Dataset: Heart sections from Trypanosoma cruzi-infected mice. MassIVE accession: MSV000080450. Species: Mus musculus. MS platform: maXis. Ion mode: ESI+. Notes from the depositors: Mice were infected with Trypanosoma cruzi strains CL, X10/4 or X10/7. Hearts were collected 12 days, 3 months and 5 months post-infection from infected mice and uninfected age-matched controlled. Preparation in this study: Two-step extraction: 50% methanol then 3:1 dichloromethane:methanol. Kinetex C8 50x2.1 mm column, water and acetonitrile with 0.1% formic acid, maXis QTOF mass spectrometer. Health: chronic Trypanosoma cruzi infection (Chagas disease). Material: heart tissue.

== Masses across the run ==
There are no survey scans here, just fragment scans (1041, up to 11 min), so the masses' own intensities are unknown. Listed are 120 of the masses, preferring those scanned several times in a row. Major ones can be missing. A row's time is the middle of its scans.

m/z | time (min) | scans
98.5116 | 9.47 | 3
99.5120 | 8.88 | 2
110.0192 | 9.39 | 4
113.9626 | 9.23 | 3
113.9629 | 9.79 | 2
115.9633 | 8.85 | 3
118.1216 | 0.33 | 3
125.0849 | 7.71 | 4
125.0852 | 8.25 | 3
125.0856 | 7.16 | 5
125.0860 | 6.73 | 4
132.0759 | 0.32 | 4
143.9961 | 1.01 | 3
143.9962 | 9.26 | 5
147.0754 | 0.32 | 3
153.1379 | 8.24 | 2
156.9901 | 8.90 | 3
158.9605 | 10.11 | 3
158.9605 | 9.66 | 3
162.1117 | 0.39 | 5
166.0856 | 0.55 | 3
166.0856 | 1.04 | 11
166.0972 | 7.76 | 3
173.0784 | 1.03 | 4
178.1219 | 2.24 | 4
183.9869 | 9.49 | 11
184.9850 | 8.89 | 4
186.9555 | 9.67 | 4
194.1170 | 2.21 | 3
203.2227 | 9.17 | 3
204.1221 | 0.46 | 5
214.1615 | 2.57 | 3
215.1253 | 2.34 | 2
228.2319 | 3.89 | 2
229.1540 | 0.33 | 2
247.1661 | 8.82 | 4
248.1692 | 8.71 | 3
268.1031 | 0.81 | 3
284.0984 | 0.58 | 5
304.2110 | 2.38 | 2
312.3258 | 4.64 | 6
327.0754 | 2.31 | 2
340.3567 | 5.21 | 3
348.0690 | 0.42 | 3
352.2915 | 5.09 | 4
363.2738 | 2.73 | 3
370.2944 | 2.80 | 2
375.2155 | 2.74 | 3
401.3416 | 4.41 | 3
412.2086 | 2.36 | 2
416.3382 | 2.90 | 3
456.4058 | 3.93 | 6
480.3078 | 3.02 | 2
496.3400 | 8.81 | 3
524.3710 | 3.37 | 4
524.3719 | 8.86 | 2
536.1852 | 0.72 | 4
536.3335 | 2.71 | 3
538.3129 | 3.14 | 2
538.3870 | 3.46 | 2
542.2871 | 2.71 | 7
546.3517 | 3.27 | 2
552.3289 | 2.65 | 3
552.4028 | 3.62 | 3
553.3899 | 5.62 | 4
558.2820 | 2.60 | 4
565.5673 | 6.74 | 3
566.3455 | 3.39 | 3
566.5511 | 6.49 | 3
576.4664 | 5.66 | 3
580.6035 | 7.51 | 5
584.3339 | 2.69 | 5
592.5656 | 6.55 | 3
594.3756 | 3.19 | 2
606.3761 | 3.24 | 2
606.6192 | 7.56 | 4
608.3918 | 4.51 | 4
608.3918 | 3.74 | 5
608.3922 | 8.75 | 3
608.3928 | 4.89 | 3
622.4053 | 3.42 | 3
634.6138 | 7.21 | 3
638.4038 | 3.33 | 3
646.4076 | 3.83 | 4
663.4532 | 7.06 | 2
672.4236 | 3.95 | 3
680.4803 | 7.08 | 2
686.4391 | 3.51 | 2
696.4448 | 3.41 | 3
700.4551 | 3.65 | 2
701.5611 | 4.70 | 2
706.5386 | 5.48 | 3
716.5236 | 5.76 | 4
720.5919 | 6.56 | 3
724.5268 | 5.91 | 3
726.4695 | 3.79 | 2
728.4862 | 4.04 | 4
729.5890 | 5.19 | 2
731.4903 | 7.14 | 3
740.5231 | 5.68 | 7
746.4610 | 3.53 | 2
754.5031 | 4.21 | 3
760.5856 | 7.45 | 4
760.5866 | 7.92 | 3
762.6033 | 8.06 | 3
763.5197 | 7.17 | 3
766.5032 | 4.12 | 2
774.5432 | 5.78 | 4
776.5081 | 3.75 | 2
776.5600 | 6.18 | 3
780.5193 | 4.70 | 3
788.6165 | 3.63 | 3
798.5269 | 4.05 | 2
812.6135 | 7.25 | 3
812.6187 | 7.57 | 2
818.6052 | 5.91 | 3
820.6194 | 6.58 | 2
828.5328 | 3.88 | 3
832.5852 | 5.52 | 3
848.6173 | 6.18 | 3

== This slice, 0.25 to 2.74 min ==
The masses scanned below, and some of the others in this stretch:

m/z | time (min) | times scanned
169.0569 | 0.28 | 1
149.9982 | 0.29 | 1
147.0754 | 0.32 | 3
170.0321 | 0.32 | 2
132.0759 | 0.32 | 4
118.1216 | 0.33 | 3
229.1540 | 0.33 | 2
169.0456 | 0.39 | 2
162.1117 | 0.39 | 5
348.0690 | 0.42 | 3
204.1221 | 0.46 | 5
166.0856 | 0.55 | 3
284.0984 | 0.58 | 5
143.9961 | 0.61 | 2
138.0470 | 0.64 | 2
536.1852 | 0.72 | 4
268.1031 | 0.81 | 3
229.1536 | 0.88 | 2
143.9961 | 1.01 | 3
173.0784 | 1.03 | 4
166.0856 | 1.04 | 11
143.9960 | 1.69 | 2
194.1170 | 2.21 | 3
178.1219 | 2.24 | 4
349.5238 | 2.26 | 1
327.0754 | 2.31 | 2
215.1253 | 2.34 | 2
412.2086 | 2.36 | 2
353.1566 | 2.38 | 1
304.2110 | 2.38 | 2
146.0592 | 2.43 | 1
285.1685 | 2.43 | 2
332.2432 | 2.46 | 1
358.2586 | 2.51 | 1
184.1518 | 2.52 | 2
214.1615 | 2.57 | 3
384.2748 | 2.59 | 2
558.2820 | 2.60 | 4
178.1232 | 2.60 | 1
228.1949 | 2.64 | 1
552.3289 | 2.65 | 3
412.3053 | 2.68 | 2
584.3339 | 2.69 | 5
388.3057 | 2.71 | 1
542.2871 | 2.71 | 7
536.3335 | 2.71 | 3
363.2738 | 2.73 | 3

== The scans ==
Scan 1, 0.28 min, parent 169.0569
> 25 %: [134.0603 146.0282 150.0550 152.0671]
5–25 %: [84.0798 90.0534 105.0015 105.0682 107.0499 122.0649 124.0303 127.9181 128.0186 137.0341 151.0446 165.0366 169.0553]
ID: Ion formula C5H10N2NaO3+; adduct and structure open. This ion alone may not settle the call. Some main peaks are unassigned, so the spectrum may be mixed.

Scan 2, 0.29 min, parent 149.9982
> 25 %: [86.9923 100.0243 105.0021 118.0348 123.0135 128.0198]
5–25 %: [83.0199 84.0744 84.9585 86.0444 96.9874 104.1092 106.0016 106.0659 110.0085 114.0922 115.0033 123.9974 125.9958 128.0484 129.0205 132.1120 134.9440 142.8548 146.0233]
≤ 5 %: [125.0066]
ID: Unknown.

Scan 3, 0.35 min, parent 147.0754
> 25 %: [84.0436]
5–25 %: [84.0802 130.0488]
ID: C5H10N2O3, seen as [M+H]+. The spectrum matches Glutamine, N=C(O)CCC(N)C(=O)O (MSI level 2). Class: Organic acids and derivatives > Carboxylic acids and derivatives.
Annotated peaks:
  m/z 84.0436 C4H6NO+ (loss of CH5NO2)
  m/z 130.0488 C5H8NO3+ (loss of NH3)

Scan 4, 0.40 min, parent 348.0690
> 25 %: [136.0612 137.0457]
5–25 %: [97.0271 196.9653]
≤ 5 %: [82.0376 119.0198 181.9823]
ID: adenosine 5'-monophosphate, Nc1ncnc2c1ncn2C1OC(COP(=O)(O)O)C(O)C1O or a close isomer (C10H14N5O7P, [M+H]+). (p = 0.93).
Possible structures for C10H14N5O7P [M+H]+ (probability):
  adenosine 5'-monophosphate, Nc1ncnc2c1ncn2C1OC(COP(=O)(O)O)C(O)C1O 38%
  2'-Adenylic acid, Nc1ncnc2c1ncn2C1OC(CO)C(O)C1OP(=O)(O)O 8%
  7-(5-O-phosphono-ribofuranosyl)-7H-purin-2-amine, N=c1nc2ncn(C3OC(COP(=O)(O)O)C(O)C3O)c2c[nH]1 7%
  9-(5-O-phosphono-ribofuranosyl)-9H-purin-2-amine, Nc1ncc2ncn(C3OC(COP(=O)(O)O)C(O)C3O)c2n1 4%
  N=c1ncn(C2OC(COP(=O)(O)O)C(O)C2O)c2nc[nH]c12 4%
  something else 39%
Annotated peaks:
  m/z 97.0271 C5H5O2+

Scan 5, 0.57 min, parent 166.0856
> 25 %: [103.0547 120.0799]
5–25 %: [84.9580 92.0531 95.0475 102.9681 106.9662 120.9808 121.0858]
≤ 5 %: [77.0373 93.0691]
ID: Phenylalanine, NC(Cc1ccccc1)C(=O)O; C9H11NO2, [M+H]+. No standard was run. (p = 0.91). Likely class: Carboxylic acids and derivatives.
Possible structures for C9H11NO2 [M+H]+ (probability):
  Phenylalanine, NC(Cc1ccccc1)C(=O)O 91%
  something else 9%
Annotated peaks:
  m/z 77.0373 C6H5+ phenyl
  m/z 93.0691 C7H9+ (piece *Cc1ccccc1)
  m/z 95.0475 C6H7O+ (loss of C3H5NO)
  m/z 103.0547 C8H7+ (loss of CH5NO2)
  m/z 120.0799 C8H10N+ phenylalanine immonium

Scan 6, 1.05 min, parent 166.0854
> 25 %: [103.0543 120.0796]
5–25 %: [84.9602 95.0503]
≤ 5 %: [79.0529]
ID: Level 2: Phenylalanine | C9H11NO2 | [M+H]+ | c1ccccc1CC(N)C(=O)O. Belongs to Organic acids and derivatives / Carboxylic acids and derivatives.
Annotated peaks:
  m/z 79.0529 C6H7+ (piece *c1ccccc1)
  m/z 103.0543 C8H7+ (loss of CH5NO2)
  m/z 120.0796 C8H10N+ phenylalanine immonium

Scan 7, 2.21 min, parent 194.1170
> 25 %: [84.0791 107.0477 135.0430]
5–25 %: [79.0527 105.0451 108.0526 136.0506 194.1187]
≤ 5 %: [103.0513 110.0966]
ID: Ion formula C11H16NO2+; adduct and structure open. (p = 1.00).
Possible structures (probability):
  (4-carboxyphenyl)methyl-trimethylazanium, C[N+](C)(C)Cc1ccc(C(=O)O)cc1 as [M]+ 14%
  2-phenyl-2-(trimethylazaniumyl)acetate, C[N+](C)(C)C(C(=O)[O-])c1ccccc1 as [M+H]+ 3%
  C[N+](C)(C)CC(=O)c1ccc(O)cc1 as [M]+ (in silico) 3%
  something else 80%
Annotated peaks:
  m/z 79.0527 C6H7+ (loss of C5H9NO2)
  m/z 84.0791 C5H10N+ (loss of C6H6O2)
  m/z 107.0477 C7H7O+ (loss of C4H9NO)
  m/z 110.0966 C7H12N+ (loss of C4H4O2)
  m/z 135.0430 C8H7O2+ (loss of C3H9N)
  m/z 194.1187 precursor

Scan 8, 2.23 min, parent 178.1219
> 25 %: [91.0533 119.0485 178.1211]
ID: Ion formula C11H16NO+; adduct and structure open. (p = 0.99).
Possible structures for C11H16NO [M]+ (probability):
  (2-formylphenyl)methyl-trimethylazanium, C[N+](C)(C)Cc1ccccc1C=O 38%
  (4-formylphenyl)methyl-trimethylazanium, C[N+](C)(C)Cc1ccc(C=O)cc1 25%
  trimethyl-(2-oxo-1-phenylethyl)azanium, C[N+](C)(C)C(C=O)c1ccccc1 5%
  trimethyl(phenacyl)azanium, C[N+](C)(C)CC(=O)c1ccccc1 5%
  something else 27%
Annotated peaks:
  m/z 91.0533 C7H7+ (loss of C4H9NO)
  m/z 119.0485 C8H7O+ (loss of C3H9N)
  m/z 178.1211 precursor

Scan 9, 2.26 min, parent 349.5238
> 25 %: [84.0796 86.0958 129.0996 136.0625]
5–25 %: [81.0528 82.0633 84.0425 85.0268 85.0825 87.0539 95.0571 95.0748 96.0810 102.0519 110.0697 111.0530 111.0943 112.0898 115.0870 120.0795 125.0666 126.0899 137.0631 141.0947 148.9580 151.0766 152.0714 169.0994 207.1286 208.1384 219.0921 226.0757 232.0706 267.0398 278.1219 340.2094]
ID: Fragments with one fitting formula: 115.0870 C5H11N2O+, 96.0810 C6H10N+, 87.0539 C3H7N2O+, 86.0958 C5H12N+, 84.0796 C5H10N+.

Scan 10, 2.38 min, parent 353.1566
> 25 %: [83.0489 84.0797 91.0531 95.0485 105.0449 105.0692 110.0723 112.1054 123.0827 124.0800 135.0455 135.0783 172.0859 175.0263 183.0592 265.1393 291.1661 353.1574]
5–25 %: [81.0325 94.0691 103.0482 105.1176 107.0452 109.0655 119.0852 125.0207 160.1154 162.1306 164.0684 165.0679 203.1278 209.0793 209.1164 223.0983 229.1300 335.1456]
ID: Neutral losses: H2O to 335.1456. Fragments with one fitting formula: 119.0852 C9H11+, 109.0655 C7H9O+, 105.0692 C8H9+, 103.0482 C3H7N2O2+, 84.0797 C5H10N+. Candidate ion formulas, none certain: C13H25N2O9+ 0.24; C14H21N6O5+ 0.17.

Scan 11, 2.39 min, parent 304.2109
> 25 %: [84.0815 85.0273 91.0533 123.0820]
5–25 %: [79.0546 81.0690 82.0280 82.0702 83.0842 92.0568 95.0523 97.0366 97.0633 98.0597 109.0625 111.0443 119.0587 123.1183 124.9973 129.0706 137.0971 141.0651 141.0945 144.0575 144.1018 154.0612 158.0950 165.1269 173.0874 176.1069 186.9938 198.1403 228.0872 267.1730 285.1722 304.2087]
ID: acylcarnitine; CAR 8:0;O; C15H29NO5; [M+H]+.
Annotated peaks:
  m/z 79.0546 C6H7+
  m/z 81.0690 C6H9+
  m/z 82.0280 C4H4NO+
  m/z 83.0842 C6H11+
  m/z 84.0815 C5H10N+
  m/z 85.0273 C4H5O2+
  m/z 91.0533 C7H7+
  m/z 97.0633 C6H9O+
  m/z 98.0597 C5H8NO+
  m/z 111.0443 C6H7O2+
  m/z 129.0706 C10H9+
  m/z 144.1018 C7H14NO2+ (loss of C8H16O3)
  m/z 158.0950 C11H12N+
  m/z 165.1269 C11H17O+
  m/z 304.2087 precursor

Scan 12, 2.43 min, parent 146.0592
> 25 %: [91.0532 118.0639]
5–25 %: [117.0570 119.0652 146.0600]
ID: Ion formula C9H8NO+; adduct and structure open. (p = 1.00).
Annotated peaks:
  m/z 91.0532 C7H7+ (loss of C2HNO)
  m/z 118.0639 C8H8N+ (loss of CO)
  m/z 146.0600 precursor

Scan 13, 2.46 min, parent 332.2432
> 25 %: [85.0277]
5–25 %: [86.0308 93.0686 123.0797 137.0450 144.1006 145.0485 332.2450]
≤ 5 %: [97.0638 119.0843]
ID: [M+H]+ of CAR 10:0;O, C17H33NO5 (rule-based lipid annotation).
Annotated peaks:
  m/z 85.0277 C4H5O2+
  m/z 93.0686 C7H9+
  m/z 97.0638 C6H9O+
  m/z 119.0843 C9H11+
  m/z 123.0797 C8H11O+
  m/z 137.0450 C4H9O5+ (loss of C13H25N)
  m/z 144.1006 C7H14NO2+ (loss of C10H20O3)
  m/z 145.0485 C6H9O4+ (loss of C11H25NO)
  m/z 332.2450 precursor

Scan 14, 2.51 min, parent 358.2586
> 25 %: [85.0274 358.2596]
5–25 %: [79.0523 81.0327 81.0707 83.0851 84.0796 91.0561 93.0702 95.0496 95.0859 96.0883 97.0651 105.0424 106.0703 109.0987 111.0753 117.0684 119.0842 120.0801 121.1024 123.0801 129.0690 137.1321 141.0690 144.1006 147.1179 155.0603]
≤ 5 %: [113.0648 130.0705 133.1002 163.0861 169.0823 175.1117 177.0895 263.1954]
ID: [M+H]+ of CAR 12:1;O, C19H35NO5 (rule-based lipid annotation).
Annotated peaks:
  m/z 79.0523 C6H7+
  m/z 81.0327 C5H5O+
  m/z 81.0707 C6H9+
  m/z 83.0851 C6H11+
  m/z 84.0796 C5H10N+
  m/z 85.0274 C4H5O2+
  m/z 93.0702 C7H9+
  m/z 95.0496 C6H7O+
  m/z 95.0859 C7H11+
  m/z 97.0651 C6H9O+
  m/z 117.0684 C9H9+
  m/z 119.0842 C9H11+
  m/z 120.0801 C8H10N+
  m/z 123.0801 C8H11O+
  m/z 129.0690 C10H9+
  m/z 133.1002 C10H13+
  m/z 137.1321 C10H17+
  m/z 141.0690 C11H9+
  m/z 144.1006 C7H14NO2+
  m/z 175.1117 C12H15O+
  m/z 177.0895 C11H13O2+
  m/z 358.2596 precursor

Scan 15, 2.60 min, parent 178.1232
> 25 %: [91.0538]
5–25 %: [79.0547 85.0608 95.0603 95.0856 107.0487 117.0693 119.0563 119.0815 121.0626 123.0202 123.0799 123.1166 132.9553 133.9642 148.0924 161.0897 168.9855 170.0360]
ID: Ion formula C11H16NO+; adduct and structure open. (p = 0.94).
Annotated peaks:
  m/z 79.0547 C6H7+ (loss of C5H9NO)
  m/z 91.0538 C7H7+ (loss of C4H9NO)
  m/z 95.0856 C7H11+ (loss of C4H5NO)
  m/z 107.0487 C7H7O+ (loss of C4H9N)
  m/z 117.0693 C9H9+ (loss of C2H7NO)
  m/z 121.0626 C8H9O+ (loss of C3H7N)
  m/z 123.0799 C8H11O+ (loss of C3H5N)
  m/z 123.1166 C9H15+ (loss of C2HNO)

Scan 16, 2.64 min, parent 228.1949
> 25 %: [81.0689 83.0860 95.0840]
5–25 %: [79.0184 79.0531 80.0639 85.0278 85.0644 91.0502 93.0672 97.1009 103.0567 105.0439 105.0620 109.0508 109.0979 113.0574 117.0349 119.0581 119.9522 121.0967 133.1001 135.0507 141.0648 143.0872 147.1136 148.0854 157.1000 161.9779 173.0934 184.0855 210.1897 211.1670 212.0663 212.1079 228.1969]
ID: Ion formula C13H26NO2+; adduct and structure open. (p = 0.98).
Annotated peaks:
  m/z 79.0184 C5H3O+
  m/z 79.0531 C6H7+
  m/z 81.0689 C6H9+ (loss of C7H17NO2)
  m/z 83.0860 C6H11+ (loss of C7H15NO2)
  m/z 85.0278 C4H5O2+ (loss of C9H21N)
  m/z 85.0644 C5H9O+ (loss of C8H17NO)
  m/z 95.0840 C7H11+ (loss of C6H15NO2)
  m/z 97.1009 C7H13+ (loss of C6H13NO2)
  m/z 133.1001 C10H13+
  m/z 211.1670 C13H23O2+ (loss of NH3)
  m/z 228.1969 precursor

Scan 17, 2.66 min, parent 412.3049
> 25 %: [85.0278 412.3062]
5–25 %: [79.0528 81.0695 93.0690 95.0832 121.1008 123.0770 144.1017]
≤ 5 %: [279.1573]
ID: Level 3: CAR 16:2;O | C23H41NO5 | [M+H]+.
Annotated peaks:
  m/z 79.0528 C6H7+
  m/z 81.0695 C6H9+
  m/z 85.0278 C4H5O2+
  m/z 93.0690 C7H9+
  m/z 121.1008 C9H13+
  m/z 144.1017 C7H14NO2+
  m/z 412.3062 precursor

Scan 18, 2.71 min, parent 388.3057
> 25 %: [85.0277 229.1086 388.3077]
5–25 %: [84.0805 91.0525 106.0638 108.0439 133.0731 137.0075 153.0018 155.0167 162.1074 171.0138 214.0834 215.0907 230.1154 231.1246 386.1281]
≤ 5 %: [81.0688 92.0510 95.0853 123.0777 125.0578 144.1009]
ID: [M+H]+ of CAR 14:0;O, C21H41NO5 (rule-based lipid annotation).
Annotated peaks:
  m/z 81.0688 C6H9+
  m/z 84.0805 C5H10N+
  m/z 85.0277 C4H5O2+
  m/z 91.0525 C7H7+
  m/z 95.0853 C7H11+
  m/z 106.0638 C7H8N+
  m/z 108.0439 C6H6NO+
  m/z 125.0578 C7H9O2+
  m/z 144.1009 C7H14NO2+
  m/z 388.3077 precursor

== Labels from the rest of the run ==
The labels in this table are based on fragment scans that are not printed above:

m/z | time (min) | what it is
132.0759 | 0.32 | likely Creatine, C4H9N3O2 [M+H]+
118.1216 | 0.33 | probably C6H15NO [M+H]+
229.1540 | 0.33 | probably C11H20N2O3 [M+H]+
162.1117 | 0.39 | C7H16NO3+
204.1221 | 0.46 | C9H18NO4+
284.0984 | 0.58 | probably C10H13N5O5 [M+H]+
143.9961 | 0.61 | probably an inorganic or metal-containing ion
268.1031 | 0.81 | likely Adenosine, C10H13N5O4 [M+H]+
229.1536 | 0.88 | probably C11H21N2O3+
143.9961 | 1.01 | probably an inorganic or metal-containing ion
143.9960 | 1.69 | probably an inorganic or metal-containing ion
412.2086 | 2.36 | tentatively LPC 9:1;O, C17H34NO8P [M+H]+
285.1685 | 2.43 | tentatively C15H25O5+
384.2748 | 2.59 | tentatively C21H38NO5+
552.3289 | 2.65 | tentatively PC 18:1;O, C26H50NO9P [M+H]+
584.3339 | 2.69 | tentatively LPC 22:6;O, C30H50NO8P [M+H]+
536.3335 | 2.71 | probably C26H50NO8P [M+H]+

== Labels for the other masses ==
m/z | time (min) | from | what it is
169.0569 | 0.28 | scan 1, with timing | probably [M+Na]+ of the molecule that gives 147.0754 (putatively Glutamine)
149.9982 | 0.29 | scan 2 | unassigned
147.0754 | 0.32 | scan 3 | putatively Glutamine, C5H10N2O3 [M+H]+
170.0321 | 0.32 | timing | probably [M+K]+ of the molecule that gives 132.0759 (likely Creatine)
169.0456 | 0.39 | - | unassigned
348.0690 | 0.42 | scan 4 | adenosine 5'-monophosphate or an isomer, C10H14N5O7P [M+H]+
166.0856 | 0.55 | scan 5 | Phenylalanine, C9H11NO2 [M+H]+
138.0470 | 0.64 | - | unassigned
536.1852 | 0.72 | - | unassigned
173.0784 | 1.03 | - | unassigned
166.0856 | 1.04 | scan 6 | putatively Phenylalanine, C9H11NO2 [M+H]+
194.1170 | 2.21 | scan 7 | C11H16NO2+
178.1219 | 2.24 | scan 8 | C11H16NO+
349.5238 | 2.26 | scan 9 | unassigned
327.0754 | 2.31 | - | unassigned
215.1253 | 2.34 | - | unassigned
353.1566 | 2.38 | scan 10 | unassigned
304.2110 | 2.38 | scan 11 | CAR 8:0;O, C15H29NO5 [M+H]+
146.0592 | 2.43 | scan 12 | C9H8NO+
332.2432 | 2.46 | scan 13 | CAR 10:0;O, C17H33NO5 [M+H]+
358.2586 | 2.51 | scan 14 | CAR 12:1;O, C19H35NO5 [M+H]+
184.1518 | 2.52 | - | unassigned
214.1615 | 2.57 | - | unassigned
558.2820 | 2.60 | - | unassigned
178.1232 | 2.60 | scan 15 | C11H16NO+
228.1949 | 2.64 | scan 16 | C13H26NO2+
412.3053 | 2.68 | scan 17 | CAR 16:2;O, C23H41NO5 [M+H]+
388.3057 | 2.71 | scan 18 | CAR 14:0;O, C21H41NO5 [M+H]+
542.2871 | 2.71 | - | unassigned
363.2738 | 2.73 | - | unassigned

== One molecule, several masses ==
- At 0.32 min, 2 masses probably come from one molecule, putatively Glutamine (C5H10N2O3): 147.0754 [M+H]+ and 169.0569 [M+Na]+.
- At 0.32 min, 2 masses probably come from one molecule, likely Creatine (C4H9N3O2): 132.0759 [M+H]+ and 170.0321 [M+K]+.